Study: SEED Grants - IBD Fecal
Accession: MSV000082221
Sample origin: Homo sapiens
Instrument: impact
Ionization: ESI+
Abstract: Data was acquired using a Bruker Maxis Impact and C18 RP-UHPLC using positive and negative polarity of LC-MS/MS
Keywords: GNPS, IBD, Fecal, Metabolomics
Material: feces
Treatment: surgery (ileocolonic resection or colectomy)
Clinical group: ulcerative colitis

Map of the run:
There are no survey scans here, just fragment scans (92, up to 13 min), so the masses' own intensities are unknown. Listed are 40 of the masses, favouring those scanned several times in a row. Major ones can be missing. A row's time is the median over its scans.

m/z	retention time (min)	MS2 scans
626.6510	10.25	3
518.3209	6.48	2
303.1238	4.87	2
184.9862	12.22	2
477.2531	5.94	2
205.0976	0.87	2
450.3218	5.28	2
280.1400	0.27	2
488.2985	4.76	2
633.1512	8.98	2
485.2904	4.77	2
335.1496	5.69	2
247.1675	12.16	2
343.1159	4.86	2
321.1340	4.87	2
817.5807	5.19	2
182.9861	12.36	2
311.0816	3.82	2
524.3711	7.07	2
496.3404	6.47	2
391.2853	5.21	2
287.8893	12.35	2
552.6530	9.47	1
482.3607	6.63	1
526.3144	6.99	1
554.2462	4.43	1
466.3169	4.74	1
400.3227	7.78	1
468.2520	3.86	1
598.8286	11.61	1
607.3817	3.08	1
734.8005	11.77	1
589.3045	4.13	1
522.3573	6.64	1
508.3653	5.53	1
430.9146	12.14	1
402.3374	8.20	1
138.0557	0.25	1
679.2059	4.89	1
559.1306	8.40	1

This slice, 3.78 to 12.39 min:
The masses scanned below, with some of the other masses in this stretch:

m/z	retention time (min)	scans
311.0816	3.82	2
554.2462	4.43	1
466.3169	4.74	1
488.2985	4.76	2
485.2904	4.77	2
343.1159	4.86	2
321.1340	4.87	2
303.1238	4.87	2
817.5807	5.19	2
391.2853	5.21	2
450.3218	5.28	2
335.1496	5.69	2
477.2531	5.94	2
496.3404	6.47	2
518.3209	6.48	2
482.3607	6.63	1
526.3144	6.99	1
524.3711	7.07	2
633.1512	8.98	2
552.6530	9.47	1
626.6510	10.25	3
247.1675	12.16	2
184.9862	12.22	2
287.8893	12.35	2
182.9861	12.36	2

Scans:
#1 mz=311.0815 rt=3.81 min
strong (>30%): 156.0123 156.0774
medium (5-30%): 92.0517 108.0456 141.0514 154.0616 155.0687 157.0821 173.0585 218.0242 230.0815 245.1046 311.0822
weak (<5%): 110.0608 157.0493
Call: [M+H]+ of C12H14N4O4S, probably Sulfadimethoxine, COc1cc(NS(=O)(=O)c2ccc(N)cc2)nc(OC)n1. Class: Benzene and substituted derivatives.
Ranked candidates for C12H14N4O4S [M+H]+:
- Sulfadimethoxine, COc1cc(NS(=O)(=O)c2ccc(N)cc2)nc(OC)n1: 79%
- sulphamoprine, COc1cc(OC)nc(NS(=O)(=O)c2ccc(N)cc2)n1: 9%
- Sulfadoxine, COc1ncnc(NS(=O)(=O)c2ccc(N)cc2)c1OC: 5%
- none of these: 7%
Peaks:
- 311.0822 = C12H15N4O4S+ (precursor)
- 245.1046 = C12H13N4O2+ loss of H2O2S
- 218.0242 = C6H8N3O4S+ (*S(=O)(=O)Nc1cc(OC)nc(OC)n1)
- 156.0774 = C6H10N3O2+ (*Nc1cc(OC)nc(OC)n1)
- 156.0123 = C6H6NO2S+ (*S(=O)(=O)c1ccc(N)cc1)
- 154.0616 = C6H8N3O2+ (*Nc1cc(OC)nc(OC)n1)
- 108.0456 = C6H6NO+

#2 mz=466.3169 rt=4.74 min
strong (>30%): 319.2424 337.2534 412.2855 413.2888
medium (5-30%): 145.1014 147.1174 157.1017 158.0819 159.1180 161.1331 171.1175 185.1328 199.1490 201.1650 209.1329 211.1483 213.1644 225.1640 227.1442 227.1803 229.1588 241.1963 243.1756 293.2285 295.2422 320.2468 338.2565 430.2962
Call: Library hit: glycocholic acid; C26H43NO6; [M+H]+; CC(CCC(=O)NCC(=O)O)C1CCC2C3C(O)CC4CC(O)CCC4(C)C3CC(O)C12C. (Steroids and steroid derivatives).
Peaks:
- 412.2855 = C26H38NO3+ loss of 3 H2O
- 337.2534 = C24H33O+
- 319.2424 = C24H31+
- 243.1756 = C17H23O+
- 241.1963 = C18H25+
- 229.1588 = C16H21O+
- 227.1803 = C17H23+
- 227.1442 = C16H19O+
- 225.1640 = C17H21+
- 213.1644 = C16H21+
- 211.1483 = C16H19+
- 209.1329 = C16H17+
- 201.1650 = C15H21+
- 199.1490 = C15H19+
- 185.1328 = C14H17+
- 171.1175 = C13H15+
- 161.1331 = C12H17+
- 159.1180 = C12H15+
- 158.0819 = C7H12NO3+ (*C(C)CCC(=O)NCC(=O)O)
- 157.1017 = C12H13+
- 147.1174 = C11H15+
- 145.1014 = C11H13+

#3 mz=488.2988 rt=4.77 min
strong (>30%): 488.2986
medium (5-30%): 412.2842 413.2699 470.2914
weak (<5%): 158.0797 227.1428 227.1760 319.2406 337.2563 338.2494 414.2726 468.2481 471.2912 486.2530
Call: Comes out with scan 2, and together they fit one molecule, C26H43NO6, as [M+H]+ there and [M+Na]+ here. Tentatively glycocholic acid, CC(CCC(=O)NCC(=O)O)C1CCC2C3C(O)CC4CC(O)CCC4(C)C3CC(O)C12C (C26H43NO6, [M+Na]+). Class: Steroids and steroid derivatives.
Ranked candidates for C26H43NO6 [M+Na]+:
- glycocholic acid, CC(CCC(=O)NCC(=O)O)C1CCC2C3C(O)CC4CC(O)CCC4(C)C3CC(O)C12C: 57%
- CC(CCC(=O)NCC(=O)O)C1CCC2C3CC(O)C4CC(O)CCC4(C)C3CC(O)C12C: 4%
- none of these: 39%
Peaks:
- 488.2986 = C26H43NNaO6+ (precursor)
- 470.2914 = C26H41NNaO5+ loss of H2O
- 338.2494 = C23H32NO+
- 158.0797 = C5H13NNaO3+

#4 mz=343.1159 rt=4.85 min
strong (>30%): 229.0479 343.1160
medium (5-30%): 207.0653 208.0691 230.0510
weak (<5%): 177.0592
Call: Likely mycophenolic acid, COc1c(C)c2c(c(O)c1CC=C(C)CCC(=O)O)C(=O)OC2 or a close isomer (C17H20O6, [M+Na]+). Class: Isocoumarans.
Ranked candidates for C17H20O6 [M+Na]+:
- mycophenolic acid, COc1c(C)c2c(c(O)c1CC=C(C)CCC(=O)O)C(=O)OC2: 35%
- COc1c(C)c2c(c(O)c1CCC1(C)CCC(=O)O1)C(=O)OC2: 14%
- COc1c(C)c2c(c(O)c1CC=C(C)CCC(=O)O)CC(=O)O2: 7%
- CC(=CCc1c(O)c2c(c(C)c1CO)COC2=O)CCC(=O)O: 6%
- COc1c(CC=C(C)CCC(=O)O)c(O)c(C)c2c1C(=O)OC2: 4%
- none of these: 34%
Peaks:
- 343.1160 = C17H20NaO6+ (precursor)
- 229.0479 = C11H10NaO4+ loss of C6H10O2
- 207.0653 = C11H11O4+ loss of C6H9NaO2

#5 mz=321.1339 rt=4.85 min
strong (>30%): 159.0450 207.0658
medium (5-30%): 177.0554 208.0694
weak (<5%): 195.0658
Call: Appears at about the same time as scan 4, and the two masses fit one molecule, C17H20O6, as [M+Na]+ there and [M+H]+ here. [M+H]+, C17H20O6, COc1c(C)c2c(c(O)c1CC=C(C)CCC(=O)O)C(=O)OC2, mycophenolic acid [level 2]. Class: Isocoumarans.
Peaks:
- 207.0658 = C11H11O4+ (*Cc1c(O)c2c(c(C)c1OC)COC2=O)
- 195.0658 = C10H11O4+ (*c1c(O)c2c(c(C)c1OC)COC2=O)
- 177.0554 = C10H9O3+ loss of C7H12O3
- 159.0450 = C10H7O2+ loss of C7H14O4

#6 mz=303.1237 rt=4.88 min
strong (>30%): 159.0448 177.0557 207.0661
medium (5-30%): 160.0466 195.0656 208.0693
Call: [M+H-H2O]+ of C17H20O6, probably mycophenolic acid, COc1c(C)c2c(c(O)c1CC=C(C)CCC(=O)O)C(=O)OC2. Class: Isocoumarans.
Ranked candidates for C17H20O6 [M+H-H2O]+:
- mycophenolic acid, COc1c(C)c2c(c(O)c1CC=C(C)CCC(=O)O)C(=O)OC2: 88%
- COc1c(C)c2c(c(O)c1CC=C(C)CCC(=O)O)CC(=O)O2: 3%
- none of these: 9%
Peaks:
- 207.0661 = C11H11O4+ (*Cc1c(O)c2c(c(C)c1OC)COC2=O)
- 195.0656 = C10H11O4+ (*c1c(O)c2c(c(C)c1OC)COC2=O)
- 177.0557 = C10H9O3+ loss of C7H10O2
- 159.0448 = C10H7O2+ loss of C7H12O3

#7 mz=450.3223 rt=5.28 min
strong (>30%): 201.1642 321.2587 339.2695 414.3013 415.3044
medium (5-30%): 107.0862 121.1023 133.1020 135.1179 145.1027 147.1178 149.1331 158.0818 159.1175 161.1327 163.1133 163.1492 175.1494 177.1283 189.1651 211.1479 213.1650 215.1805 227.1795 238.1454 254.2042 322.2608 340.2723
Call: [M+H]+ of C26H43NO5, probably Glycoursodeoxycholic acid, CC(CCC(=O)NCC(=O)O)C1CCC2C3C(O)CC4CC(O)CCC4(C)C3CCC12C. Class: Steroids and steroid derivatives.
Ranked candidates for C26H43NO5 [M+H]+:
- Glycoursodeoxycholic acid, CC(CCC(=O)NCC(=O)O)C1CCC2C3C(O)CC4CC(O)CCC4(C)C3CCC12C: 84%
- glycodeoxycholic acid, CC(CCC(=O)NCC(=O)O)C1CCC2C3CCC4CC(O)CCC4(C)C3CC(O)C12C: 3%
- none of these: 13%
Peaks:
- 414.3013 = C26H40NO3+ loss of 2 H2O
- 339.2695 = C24H35O+
- 321.2587 = C24H33+
- 254.2042 = C19H26+•
- 238.1454 = C13H20NO3+
- 227.1795 = C17H23+
- 215.1805 = C16H23+
- 213.1650 = C16H21+
- 211.1479 = C16H19+
- 201.1642 = C15H21+
- 189.1651 = C14H21+
- 177.1283 = C12H17O+
- 175.1494 = C13H19+
- 163.1492 = C12H19+
- 163.1133 = C11H15O+
- 161.1327 = C12H17+
- 159.1175 = C12H15+
- 158.0818 = C7H12NO3+ (*C(C)CCC(=O)NCC(=O)O)
- 149.1331 = C11H17+
- 147.1178 = C11H15+
- 145.1027 = C11H13+
- 135.1179 = C10H15+
- 133.1020 = C10H13+
- 121.1023 = C9H13+
- 107.0862 = C8H11+

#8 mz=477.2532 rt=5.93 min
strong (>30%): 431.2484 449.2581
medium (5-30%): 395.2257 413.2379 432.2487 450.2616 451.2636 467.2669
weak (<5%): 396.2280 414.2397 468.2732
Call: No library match. Formula candidates: C24H37N4O4S+, score 0.19. Mass differences fit CO to 449.2581, CH2O2 to 431.2484, CH2O2 + H2O to 413.2379.

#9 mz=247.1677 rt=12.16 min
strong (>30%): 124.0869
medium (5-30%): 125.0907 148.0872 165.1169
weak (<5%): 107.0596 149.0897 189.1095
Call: Best ion formula, uncertain: C12H19N6+.
Peaks:
- 148.0872 = C8H10N3+ loss of C4H9N3
- 124.0869 = C6H10N3+ loss of C6H9N3

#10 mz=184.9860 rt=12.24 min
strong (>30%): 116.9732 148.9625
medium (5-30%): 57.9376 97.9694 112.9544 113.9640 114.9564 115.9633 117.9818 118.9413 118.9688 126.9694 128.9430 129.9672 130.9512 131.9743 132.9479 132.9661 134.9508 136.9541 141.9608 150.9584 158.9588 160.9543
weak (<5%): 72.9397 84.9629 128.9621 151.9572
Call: Likely inorganic or metal-containing ion.

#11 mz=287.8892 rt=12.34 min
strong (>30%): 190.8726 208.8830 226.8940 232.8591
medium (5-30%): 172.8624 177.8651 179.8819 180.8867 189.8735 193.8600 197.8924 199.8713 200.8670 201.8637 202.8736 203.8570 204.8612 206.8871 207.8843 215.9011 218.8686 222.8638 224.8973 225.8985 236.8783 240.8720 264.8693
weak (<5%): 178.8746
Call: Likely inorganic or metal-containing ion.

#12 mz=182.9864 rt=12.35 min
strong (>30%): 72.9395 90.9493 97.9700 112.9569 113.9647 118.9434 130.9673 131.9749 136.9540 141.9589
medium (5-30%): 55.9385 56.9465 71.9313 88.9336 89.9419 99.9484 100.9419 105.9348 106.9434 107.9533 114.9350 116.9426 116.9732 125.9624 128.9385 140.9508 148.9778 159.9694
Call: Likely inorganic or metal-containing ion.

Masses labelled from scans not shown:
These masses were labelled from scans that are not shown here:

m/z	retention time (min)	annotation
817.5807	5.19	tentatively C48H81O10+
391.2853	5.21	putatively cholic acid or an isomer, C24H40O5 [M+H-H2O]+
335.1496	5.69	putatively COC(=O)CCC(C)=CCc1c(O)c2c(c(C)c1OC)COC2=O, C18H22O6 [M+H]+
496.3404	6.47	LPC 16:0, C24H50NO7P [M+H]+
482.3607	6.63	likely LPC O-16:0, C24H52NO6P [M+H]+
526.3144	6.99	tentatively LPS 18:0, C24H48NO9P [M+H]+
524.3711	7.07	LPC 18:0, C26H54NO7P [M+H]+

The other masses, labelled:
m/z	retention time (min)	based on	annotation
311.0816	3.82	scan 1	likely Sulfadimethoxine, C12H14N4O4S [M+H]+, often an added standard
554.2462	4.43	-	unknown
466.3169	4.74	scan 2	putatively glycocholic acid, C26H43NO6 [M+H]+
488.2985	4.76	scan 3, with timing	probably [M+Na]+ of the molecule that gives 466.3169 (putatively glycocholic acid)
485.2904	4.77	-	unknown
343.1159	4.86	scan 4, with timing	probably [M+Na]+ of the molecule that gives 321.1340 (putatively mycophenolic acid)
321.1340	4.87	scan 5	putatively mycophenolic acid, C17H20O6 [M+H]+
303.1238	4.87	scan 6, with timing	probably [M+H-H2O]+ of the molecule that gives 321.1340 (putatively mycophenolic acid)
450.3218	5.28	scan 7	likely Glycoursodeoxycholic acid, C26H43NO5 [M+H]+
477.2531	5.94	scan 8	unknown
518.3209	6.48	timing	probably [M+Na]+ of the molecule that gives 496.3404 (LPC 16:0)
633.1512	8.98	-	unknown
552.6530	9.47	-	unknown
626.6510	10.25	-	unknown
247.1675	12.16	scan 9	tentatively C12H19N6+
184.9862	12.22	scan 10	probably an inorganic or metal-containing ion
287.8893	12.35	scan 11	probably an inorganic or metal-containing ion
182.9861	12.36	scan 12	probably an inorganic or metal-containing ion

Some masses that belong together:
- At 4.74 min, 2 masses probably come from one molecule, putatively glycocholic acid (C26H43NO6): 466.3169 [M+H]+ and 488.2985 [M+Na]+.
- At 4.87 min, 3 masses probably come from one molecule, putatively mycophenolic acid (C17H20O6): 321.1340 [M+H]+, 343.1159 [M+Na]+ and 303.1238 [M+H-H2O]+.
- At 6.47 min, 2 masses probably come from one molecule, LPC 16:0 (C24H50NO7P): 496.3404 [M+H]+ and 518.3209 [M+Na]+.